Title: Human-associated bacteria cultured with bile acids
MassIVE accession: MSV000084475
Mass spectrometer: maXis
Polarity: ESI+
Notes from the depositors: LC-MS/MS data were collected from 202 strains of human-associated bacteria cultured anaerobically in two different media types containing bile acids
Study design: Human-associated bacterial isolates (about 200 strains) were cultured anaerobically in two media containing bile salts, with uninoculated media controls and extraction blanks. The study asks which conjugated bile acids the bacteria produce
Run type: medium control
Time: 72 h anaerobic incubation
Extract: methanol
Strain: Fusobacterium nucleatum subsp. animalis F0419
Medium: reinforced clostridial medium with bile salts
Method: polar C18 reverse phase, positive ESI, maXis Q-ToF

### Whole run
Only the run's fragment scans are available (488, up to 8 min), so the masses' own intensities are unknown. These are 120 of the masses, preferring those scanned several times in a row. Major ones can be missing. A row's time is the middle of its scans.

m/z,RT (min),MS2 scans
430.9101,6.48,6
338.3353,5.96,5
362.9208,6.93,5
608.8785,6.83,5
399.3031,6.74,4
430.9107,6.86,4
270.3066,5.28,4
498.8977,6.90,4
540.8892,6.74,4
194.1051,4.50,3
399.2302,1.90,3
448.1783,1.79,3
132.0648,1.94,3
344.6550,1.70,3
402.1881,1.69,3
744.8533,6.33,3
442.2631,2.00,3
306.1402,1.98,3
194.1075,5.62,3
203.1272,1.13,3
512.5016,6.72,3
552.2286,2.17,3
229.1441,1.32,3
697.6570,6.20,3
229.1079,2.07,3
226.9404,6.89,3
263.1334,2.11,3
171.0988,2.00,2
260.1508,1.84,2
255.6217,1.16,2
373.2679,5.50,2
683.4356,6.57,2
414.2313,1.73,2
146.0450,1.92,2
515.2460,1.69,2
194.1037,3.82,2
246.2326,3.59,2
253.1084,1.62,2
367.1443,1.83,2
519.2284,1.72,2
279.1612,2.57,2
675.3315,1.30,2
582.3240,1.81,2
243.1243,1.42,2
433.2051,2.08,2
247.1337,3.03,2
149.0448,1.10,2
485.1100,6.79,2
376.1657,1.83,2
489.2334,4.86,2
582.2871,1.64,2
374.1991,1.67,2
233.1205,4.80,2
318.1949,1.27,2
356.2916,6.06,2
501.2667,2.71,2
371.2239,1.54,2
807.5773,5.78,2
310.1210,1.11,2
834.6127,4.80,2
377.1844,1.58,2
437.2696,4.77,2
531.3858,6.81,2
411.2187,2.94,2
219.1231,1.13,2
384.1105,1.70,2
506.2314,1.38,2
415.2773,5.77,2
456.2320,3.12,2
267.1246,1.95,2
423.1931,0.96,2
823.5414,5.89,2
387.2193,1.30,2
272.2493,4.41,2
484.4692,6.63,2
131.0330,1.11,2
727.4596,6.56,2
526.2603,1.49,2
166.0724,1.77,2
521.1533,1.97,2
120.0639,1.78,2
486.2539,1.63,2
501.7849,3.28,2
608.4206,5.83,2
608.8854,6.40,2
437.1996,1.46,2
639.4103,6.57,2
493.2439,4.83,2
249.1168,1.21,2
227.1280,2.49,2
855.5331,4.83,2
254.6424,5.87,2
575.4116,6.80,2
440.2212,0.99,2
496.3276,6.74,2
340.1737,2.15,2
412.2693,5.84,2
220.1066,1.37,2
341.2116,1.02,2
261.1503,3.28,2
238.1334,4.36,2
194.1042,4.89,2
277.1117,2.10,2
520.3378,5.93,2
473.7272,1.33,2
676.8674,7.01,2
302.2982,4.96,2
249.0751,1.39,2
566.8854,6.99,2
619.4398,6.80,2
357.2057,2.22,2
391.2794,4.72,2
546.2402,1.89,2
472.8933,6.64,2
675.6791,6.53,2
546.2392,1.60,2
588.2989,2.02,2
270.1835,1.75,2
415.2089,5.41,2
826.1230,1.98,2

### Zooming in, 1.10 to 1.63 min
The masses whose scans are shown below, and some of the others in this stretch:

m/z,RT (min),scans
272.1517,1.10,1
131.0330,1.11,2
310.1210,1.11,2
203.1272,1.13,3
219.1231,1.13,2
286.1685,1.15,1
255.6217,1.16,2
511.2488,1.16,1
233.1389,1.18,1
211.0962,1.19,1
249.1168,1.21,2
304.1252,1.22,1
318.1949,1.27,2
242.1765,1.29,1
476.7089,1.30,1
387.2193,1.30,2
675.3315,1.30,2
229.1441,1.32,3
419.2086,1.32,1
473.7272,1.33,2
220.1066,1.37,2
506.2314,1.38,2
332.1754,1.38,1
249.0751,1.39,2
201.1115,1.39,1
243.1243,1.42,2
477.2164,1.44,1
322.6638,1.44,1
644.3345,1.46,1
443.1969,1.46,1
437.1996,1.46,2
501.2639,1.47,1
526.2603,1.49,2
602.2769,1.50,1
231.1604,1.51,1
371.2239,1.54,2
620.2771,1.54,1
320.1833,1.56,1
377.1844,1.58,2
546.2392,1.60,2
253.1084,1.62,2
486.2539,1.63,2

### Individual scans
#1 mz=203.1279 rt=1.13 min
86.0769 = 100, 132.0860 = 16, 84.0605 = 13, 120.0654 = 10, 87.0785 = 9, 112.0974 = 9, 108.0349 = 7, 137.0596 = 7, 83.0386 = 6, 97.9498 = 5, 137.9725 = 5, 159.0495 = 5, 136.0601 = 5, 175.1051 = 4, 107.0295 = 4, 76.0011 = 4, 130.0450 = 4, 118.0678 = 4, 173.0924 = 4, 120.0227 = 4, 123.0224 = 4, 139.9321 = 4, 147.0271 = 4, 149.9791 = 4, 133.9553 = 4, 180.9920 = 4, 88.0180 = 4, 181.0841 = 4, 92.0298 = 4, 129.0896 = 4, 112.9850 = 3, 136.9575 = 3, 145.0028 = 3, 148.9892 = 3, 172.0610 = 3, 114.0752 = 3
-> Tentative composition C10H19O4+. Some main peaks are unassigned, so the spectrum may be mixed.

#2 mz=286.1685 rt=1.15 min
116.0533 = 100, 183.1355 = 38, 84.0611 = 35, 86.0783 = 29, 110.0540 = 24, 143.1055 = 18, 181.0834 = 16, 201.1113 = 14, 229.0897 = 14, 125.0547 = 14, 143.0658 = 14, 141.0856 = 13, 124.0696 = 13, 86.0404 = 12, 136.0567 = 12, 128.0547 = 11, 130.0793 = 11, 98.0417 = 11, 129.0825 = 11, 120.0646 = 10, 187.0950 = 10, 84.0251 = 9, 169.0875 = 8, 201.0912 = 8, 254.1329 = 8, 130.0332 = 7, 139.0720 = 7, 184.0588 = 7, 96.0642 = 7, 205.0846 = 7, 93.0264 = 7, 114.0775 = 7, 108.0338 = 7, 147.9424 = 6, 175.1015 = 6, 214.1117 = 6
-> Formula: undetermined. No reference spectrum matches.

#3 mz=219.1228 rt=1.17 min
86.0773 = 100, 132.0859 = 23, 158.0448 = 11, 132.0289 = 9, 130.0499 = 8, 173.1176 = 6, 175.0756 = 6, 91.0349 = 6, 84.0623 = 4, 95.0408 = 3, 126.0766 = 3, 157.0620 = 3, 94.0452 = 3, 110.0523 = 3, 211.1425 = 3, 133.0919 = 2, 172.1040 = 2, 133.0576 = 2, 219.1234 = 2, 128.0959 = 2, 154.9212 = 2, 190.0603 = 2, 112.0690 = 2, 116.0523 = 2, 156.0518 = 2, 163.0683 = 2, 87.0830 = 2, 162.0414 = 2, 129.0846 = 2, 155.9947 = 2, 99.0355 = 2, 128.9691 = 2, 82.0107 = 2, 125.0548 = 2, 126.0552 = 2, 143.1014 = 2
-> By mass alone: 173.1176 C9H17O3+. Formula: undetermined. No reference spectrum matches.

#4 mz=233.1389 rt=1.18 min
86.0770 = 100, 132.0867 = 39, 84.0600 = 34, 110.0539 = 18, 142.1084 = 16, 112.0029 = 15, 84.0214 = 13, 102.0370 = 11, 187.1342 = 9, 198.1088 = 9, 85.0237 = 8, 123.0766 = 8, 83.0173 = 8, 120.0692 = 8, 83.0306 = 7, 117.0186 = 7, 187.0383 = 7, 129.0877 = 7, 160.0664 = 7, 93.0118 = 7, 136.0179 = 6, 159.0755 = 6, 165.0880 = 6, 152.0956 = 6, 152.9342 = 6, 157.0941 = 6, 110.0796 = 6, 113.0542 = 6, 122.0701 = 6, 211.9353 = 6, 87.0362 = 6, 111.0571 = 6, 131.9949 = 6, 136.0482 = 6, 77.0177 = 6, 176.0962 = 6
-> Formula: undetermined. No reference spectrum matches.

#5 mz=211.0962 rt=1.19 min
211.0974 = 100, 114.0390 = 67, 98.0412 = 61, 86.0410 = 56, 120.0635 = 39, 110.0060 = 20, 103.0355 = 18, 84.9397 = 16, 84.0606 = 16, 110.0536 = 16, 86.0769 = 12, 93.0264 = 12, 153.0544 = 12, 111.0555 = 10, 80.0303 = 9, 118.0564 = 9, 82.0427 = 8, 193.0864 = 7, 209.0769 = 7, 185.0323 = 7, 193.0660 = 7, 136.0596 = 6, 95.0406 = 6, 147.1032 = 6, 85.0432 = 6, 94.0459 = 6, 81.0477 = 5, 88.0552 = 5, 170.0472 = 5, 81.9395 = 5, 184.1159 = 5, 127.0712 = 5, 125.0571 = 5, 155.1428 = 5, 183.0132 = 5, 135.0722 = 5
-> Tentative composition C11H15O4+. Some main peaks are unassigned, so the spectrum may be mixed.

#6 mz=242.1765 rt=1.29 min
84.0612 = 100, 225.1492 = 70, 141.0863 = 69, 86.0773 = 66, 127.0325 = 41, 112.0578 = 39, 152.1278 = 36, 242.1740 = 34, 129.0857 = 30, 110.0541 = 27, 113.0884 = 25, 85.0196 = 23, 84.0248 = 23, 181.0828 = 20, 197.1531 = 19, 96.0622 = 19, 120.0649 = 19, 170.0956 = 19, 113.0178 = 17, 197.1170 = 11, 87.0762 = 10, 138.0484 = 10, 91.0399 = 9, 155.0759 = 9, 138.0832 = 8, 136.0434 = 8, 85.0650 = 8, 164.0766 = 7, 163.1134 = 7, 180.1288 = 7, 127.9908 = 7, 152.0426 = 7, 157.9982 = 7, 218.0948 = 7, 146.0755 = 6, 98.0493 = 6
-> Tentative composition C13H24NO3+. Some main peaks are unassigned, so the spectrum may be mixed.

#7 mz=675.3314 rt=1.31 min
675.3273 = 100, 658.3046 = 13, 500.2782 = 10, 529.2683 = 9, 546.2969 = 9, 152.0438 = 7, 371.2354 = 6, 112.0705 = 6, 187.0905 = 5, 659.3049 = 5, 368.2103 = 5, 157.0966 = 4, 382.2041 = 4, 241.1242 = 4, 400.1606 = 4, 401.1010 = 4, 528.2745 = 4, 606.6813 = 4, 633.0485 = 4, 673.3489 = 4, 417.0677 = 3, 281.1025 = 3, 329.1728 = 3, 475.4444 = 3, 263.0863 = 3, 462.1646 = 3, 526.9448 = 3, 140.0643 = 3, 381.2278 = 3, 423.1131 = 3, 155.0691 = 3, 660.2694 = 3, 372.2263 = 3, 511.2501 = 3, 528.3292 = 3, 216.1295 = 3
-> Likely formula C27H46N8O12 ([M+H]+, ion C27H47N8O12+). This scan alone may not settle the call. Confidence 0.80.
Possible structures for C27H46N8O12 [M+H]+ (probability):
- CC(C)CC(NC(=O)C(CCC(=O)O)NC(=O)C(N)CCCN=C(N)N)C(=O)NC(CCC(=O)O)C(=O)NC(CCC(=O)O)C(=O)O: 12%
- CCC(C)C(NC(=O)C(CCC(=O)O)NC(=O)C(N)CCCNC(=N)N)C(=O)NC(CCC(=O)O)C(=O)NC(CCC(=O)O)C(=O)O (in silico): 3%
- something else: 85%
Annotated peaks:
- 675.3273 C27H47N8O12+ (precursor)
- 658.3046 C27H44N7O12+
- 529.2683 C20H41N4O12+
- 401.1010 C8H17N8O11+
- 400.1606 C18H26NO9+
- 382.2041 C12H28N7O7+
- 381.2278 C21H33O6+
- 157.0966 C7H13N2O2+
- 155.0691 C6H9N3O2+•

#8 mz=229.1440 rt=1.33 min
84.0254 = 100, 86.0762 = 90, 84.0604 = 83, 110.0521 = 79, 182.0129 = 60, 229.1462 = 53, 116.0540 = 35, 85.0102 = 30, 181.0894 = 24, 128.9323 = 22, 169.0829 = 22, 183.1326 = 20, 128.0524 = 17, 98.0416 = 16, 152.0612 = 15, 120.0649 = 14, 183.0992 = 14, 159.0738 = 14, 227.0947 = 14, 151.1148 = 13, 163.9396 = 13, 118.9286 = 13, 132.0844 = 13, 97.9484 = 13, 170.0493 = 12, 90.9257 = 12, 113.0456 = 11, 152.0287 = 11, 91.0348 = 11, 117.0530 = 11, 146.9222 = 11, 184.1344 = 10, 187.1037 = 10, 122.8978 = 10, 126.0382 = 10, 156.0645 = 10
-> Formula: undetermined. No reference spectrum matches.

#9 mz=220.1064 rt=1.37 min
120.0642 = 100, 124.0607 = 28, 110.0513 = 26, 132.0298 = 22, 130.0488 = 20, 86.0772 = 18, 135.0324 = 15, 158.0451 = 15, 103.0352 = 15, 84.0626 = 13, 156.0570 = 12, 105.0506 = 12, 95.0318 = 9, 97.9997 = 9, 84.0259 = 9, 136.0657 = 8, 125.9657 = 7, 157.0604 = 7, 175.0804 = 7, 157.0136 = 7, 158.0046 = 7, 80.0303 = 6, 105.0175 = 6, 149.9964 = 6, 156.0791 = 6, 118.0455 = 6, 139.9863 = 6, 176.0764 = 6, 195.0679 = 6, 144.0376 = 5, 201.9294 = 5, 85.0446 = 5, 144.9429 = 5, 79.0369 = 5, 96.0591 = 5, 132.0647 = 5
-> Formula: undetermined. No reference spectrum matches.

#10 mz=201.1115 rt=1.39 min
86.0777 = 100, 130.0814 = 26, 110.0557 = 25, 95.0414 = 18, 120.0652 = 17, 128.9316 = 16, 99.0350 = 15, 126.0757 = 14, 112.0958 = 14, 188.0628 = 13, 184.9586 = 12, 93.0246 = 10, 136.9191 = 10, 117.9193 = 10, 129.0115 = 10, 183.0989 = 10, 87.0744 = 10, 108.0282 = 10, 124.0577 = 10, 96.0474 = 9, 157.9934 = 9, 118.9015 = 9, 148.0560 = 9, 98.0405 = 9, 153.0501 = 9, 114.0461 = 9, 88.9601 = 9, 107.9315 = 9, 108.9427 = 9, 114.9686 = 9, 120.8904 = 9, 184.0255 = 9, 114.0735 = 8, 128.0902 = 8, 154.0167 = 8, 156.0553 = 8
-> By mass alone: 156.0553 C9H6N3+. Formula: undetermined. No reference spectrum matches.

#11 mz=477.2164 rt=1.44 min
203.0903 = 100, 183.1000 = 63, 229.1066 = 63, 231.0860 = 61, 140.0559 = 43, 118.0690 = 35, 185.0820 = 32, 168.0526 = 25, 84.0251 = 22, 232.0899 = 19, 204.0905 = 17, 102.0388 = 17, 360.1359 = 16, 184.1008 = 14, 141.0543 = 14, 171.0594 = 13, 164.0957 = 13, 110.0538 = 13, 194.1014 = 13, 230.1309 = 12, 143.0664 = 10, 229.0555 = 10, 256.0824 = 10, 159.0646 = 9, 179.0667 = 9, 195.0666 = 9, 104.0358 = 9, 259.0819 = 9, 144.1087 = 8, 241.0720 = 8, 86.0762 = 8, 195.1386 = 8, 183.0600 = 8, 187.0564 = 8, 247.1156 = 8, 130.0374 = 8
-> Tentative composition C19H33N4O10+. This scan alone may not settle the call. Confidence 0.64.
Annotated peaks:
- 256.0824 C11H14NO6+
- 231.0860 C10H15O6+
- 230.1309 C15H18O2+•
- 229.1066 C11H17O5+
- 204.0905 C11H12N2O2+•
- 195.1386 C12H19O2+
- 195.0666 C11H7N4+
- 194.1014 C7H16NO5+
- 187.0564 C3H11N2O7+
- 185.0820 C10H9N4+
- 183.1000 C8H13N3O2+•
- 179.0667 C5H11N2O5+
- 168.0526 C7H8N2O3+•
- 159.0646 C7H11O4+
- 141.0543 C7H9O3+
- 140.0559 C3H10NO5+

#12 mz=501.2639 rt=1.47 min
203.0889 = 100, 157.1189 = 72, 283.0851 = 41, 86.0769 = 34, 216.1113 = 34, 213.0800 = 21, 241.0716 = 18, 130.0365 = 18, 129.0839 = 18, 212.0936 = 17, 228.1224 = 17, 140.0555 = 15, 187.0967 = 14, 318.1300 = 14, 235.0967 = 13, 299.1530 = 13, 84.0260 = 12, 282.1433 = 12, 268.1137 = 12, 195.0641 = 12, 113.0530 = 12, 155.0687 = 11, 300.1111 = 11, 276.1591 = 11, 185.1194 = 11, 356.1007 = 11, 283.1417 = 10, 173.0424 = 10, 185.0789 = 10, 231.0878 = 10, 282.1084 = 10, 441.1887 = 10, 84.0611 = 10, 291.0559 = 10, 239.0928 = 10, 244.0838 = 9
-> Tentative composition C21H37N6O8+. This scan alone may not settle the call. Confidence 0.65.
Possible structures for C21H36N6O8 [M+H]+ (probability):
- CC(C)CC(NC(=O)C(C)N)C(=O)NC(CC(N)=O)C(=O)NC(CO)C(=O)N1CCCC1C(=O)O: 8%
- CCC(C)C(N)C(=O)NC(C)C(=O)NCC(=O)NCC(=O)N1CCCC1C(=O)NC(CO)C(=O)O: 5%
- something else: 87%
Annotated peaks:
- 318.1300 C12H20N3O7+
- 299.1530 C18H21NO3+•
- 291.0559 C8H11N4O8+
- 282.1084 C12H16N3O5+
- 276.1591 C16H22NO3+
- 268.1137 C8H18N3O7+
- 244.0838 C11H10N5O2+
- 231.0878 C11H11N4O2+
- 228.1224 C11H18NO4+
- 212.0936 C11H10N5+
- 185.1194 C13H15N+•
- 155.0687 C6H9N3O2+•
- 140.0555 C3H10NO5+

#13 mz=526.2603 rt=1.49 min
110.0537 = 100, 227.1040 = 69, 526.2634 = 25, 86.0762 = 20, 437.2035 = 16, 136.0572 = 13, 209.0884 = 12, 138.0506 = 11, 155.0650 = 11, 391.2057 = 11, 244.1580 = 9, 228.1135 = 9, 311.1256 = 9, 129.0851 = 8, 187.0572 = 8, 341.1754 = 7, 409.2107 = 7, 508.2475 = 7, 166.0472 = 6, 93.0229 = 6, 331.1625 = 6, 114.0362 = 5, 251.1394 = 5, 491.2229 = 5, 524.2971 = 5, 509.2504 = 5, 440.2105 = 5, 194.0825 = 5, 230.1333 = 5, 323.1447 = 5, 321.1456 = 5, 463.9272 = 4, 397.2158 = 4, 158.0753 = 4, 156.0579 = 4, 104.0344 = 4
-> Tentative composition C22H36N7O8+. This scan alone may not settle the call.

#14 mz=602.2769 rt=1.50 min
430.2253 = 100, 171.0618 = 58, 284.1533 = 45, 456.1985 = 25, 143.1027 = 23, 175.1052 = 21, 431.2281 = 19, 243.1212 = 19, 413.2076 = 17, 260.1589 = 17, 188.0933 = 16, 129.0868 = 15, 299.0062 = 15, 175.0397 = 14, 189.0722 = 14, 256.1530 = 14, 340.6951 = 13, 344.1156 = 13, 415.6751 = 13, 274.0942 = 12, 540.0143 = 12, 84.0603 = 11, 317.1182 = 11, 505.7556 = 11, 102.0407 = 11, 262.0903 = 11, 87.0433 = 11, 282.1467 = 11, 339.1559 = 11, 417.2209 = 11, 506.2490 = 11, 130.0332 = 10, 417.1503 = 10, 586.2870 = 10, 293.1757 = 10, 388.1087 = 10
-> Likely formula C24H39N7O11 ([M+H]+, ion C24H40N7O11+). This scan alone may not settle the call. Confidence 0.82.
Annotated peaks:
- 430.2253 C13H32N7O9+
- 417.1503 C17H25N2O10+
- 388.1087 C13H18N5O9+
- 344.1156 C7H18N7O9+
- 339.1559 C16H23N2O6+
- 284.1533 C17H20N2O2+•
- 282.1467 C14H16N7+
- 274.0942 C12H12N5O3+
- 188.0933 C9H10N5+
- 175.0397 C10H7O3+
- 87.0433 C4H7O2+

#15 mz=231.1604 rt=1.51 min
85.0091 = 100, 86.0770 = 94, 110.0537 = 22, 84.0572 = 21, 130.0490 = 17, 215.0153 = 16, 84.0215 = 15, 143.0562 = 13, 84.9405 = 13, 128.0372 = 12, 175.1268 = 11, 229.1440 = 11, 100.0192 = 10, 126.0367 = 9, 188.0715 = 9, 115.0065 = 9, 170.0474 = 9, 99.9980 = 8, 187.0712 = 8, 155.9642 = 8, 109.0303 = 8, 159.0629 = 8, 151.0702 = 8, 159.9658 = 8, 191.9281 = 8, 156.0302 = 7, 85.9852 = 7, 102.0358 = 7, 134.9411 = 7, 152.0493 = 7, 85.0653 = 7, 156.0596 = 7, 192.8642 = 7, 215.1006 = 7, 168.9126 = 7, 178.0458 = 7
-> By mass alone: 85.0653 C5H9O+. Formula: undetermined. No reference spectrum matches.

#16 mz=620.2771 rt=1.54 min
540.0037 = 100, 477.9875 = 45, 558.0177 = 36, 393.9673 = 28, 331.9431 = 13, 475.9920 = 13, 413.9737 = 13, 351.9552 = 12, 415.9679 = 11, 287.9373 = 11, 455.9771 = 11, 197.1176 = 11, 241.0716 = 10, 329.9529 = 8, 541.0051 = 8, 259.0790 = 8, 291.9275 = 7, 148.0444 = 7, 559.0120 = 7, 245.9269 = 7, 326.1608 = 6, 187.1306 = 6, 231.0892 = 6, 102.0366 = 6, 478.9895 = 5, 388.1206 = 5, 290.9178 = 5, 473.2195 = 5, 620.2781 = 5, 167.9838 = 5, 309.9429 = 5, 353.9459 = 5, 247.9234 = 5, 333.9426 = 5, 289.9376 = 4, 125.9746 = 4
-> Composition C25H42N5O13+; not identified further. This scan alone may not settle the call. Some main peaks are unassigned, so the spectrum may be mixed.

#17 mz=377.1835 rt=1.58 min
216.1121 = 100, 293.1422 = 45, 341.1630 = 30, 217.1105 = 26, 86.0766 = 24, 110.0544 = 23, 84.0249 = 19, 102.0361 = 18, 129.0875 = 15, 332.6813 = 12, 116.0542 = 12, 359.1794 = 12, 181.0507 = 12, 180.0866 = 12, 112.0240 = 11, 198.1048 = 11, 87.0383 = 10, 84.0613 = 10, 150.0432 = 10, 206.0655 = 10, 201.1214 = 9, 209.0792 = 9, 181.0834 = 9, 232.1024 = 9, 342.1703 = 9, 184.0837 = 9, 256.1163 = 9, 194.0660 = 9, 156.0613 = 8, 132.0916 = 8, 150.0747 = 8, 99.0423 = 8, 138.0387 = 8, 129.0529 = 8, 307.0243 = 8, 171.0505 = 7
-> Precursor loses 2 H2O to 341.1630. Formula: undetermined. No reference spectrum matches.

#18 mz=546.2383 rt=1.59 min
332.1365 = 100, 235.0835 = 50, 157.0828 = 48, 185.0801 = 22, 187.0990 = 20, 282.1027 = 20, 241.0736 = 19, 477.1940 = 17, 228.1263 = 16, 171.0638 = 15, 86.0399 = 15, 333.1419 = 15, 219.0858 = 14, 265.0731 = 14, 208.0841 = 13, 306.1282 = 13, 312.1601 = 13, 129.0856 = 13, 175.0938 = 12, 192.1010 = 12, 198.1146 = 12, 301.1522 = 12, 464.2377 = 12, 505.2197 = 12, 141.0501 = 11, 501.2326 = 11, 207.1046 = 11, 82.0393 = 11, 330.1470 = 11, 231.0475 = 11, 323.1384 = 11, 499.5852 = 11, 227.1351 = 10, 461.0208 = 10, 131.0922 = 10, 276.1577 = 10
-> Tentative composition C22H36N5O11+. This scan alone may not settle the call. Confidence 0.64.
Annotated peaks:
- 477.1940 C19H31N3O11+•
- 464.2377 C18H34N5O9+
- 332.1365 C17H20N2O5+•
- 330.1470 C19H22O5+•
- 323.1384 C19H19N2O3+
- 312.1601 C19H22NO3+
- 306.1282 C11H20N3O7+
- 241.0736 C14H11NO3+•
- 235.0835 C10H11N4O3+
- 231.0475 C7H9N3O6+•
- 228.1263 C14H16N2O+•
- 227.1351 C6H19N4O5+
- 219.0858 C9H15O6+
- 207.1046 C15H13N+•
- 198.1146 C13H14N2+•
- 192.1010 C11H14NO2+
- 187.0990 C12H13NO+•
- 185.0801 C9H13O4+
- 171.0638 C6H9N3O3+•
- 141.0501 C2H9N2O5+
- 131.0922 C4H11N4O+
- 82.0393 C3H4N3+

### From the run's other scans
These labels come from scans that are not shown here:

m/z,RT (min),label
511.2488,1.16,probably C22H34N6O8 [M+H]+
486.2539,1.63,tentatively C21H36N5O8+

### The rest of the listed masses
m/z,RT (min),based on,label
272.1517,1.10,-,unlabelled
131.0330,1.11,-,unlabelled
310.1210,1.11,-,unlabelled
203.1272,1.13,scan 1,tentatively C10H19O4+ (the spectrum may be mixed)
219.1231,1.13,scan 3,unlabelled
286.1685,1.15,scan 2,unlabelled
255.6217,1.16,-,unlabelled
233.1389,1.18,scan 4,unlabelled
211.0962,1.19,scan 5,tentatively C11H15O4+ (the spectrum may be mixed)
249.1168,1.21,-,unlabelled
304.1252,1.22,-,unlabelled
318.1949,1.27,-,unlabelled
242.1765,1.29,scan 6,tentatively C13H24NO3+ (the spectrum may be mixed)
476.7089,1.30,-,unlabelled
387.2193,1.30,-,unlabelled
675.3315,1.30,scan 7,probably C27H46N8O12 [M+H]+
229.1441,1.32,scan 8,unlabelled
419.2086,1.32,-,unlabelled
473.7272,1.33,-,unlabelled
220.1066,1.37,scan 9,unlabelled
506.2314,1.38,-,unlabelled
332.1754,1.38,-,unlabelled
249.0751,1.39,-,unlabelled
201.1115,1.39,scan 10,unlabelled
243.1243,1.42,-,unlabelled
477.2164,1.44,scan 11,tentatively C19H33N4O10+
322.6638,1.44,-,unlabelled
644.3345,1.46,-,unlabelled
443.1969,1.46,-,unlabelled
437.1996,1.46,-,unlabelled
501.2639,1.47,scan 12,tentatively C21H37N6O8+
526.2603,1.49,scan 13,tentatively C22H36N7O8+
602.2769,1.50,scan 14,probably C24H39N7O11 [M+H]+
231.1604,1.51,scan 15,unlabelled
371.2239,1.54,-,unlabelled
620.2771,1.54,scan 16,probably C25H42N5O13+ (the spectrum may be mixed)
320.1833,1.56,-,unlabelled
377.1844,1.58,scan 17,unlabelled
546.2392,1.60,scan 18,tentatively C22H36N5O11+
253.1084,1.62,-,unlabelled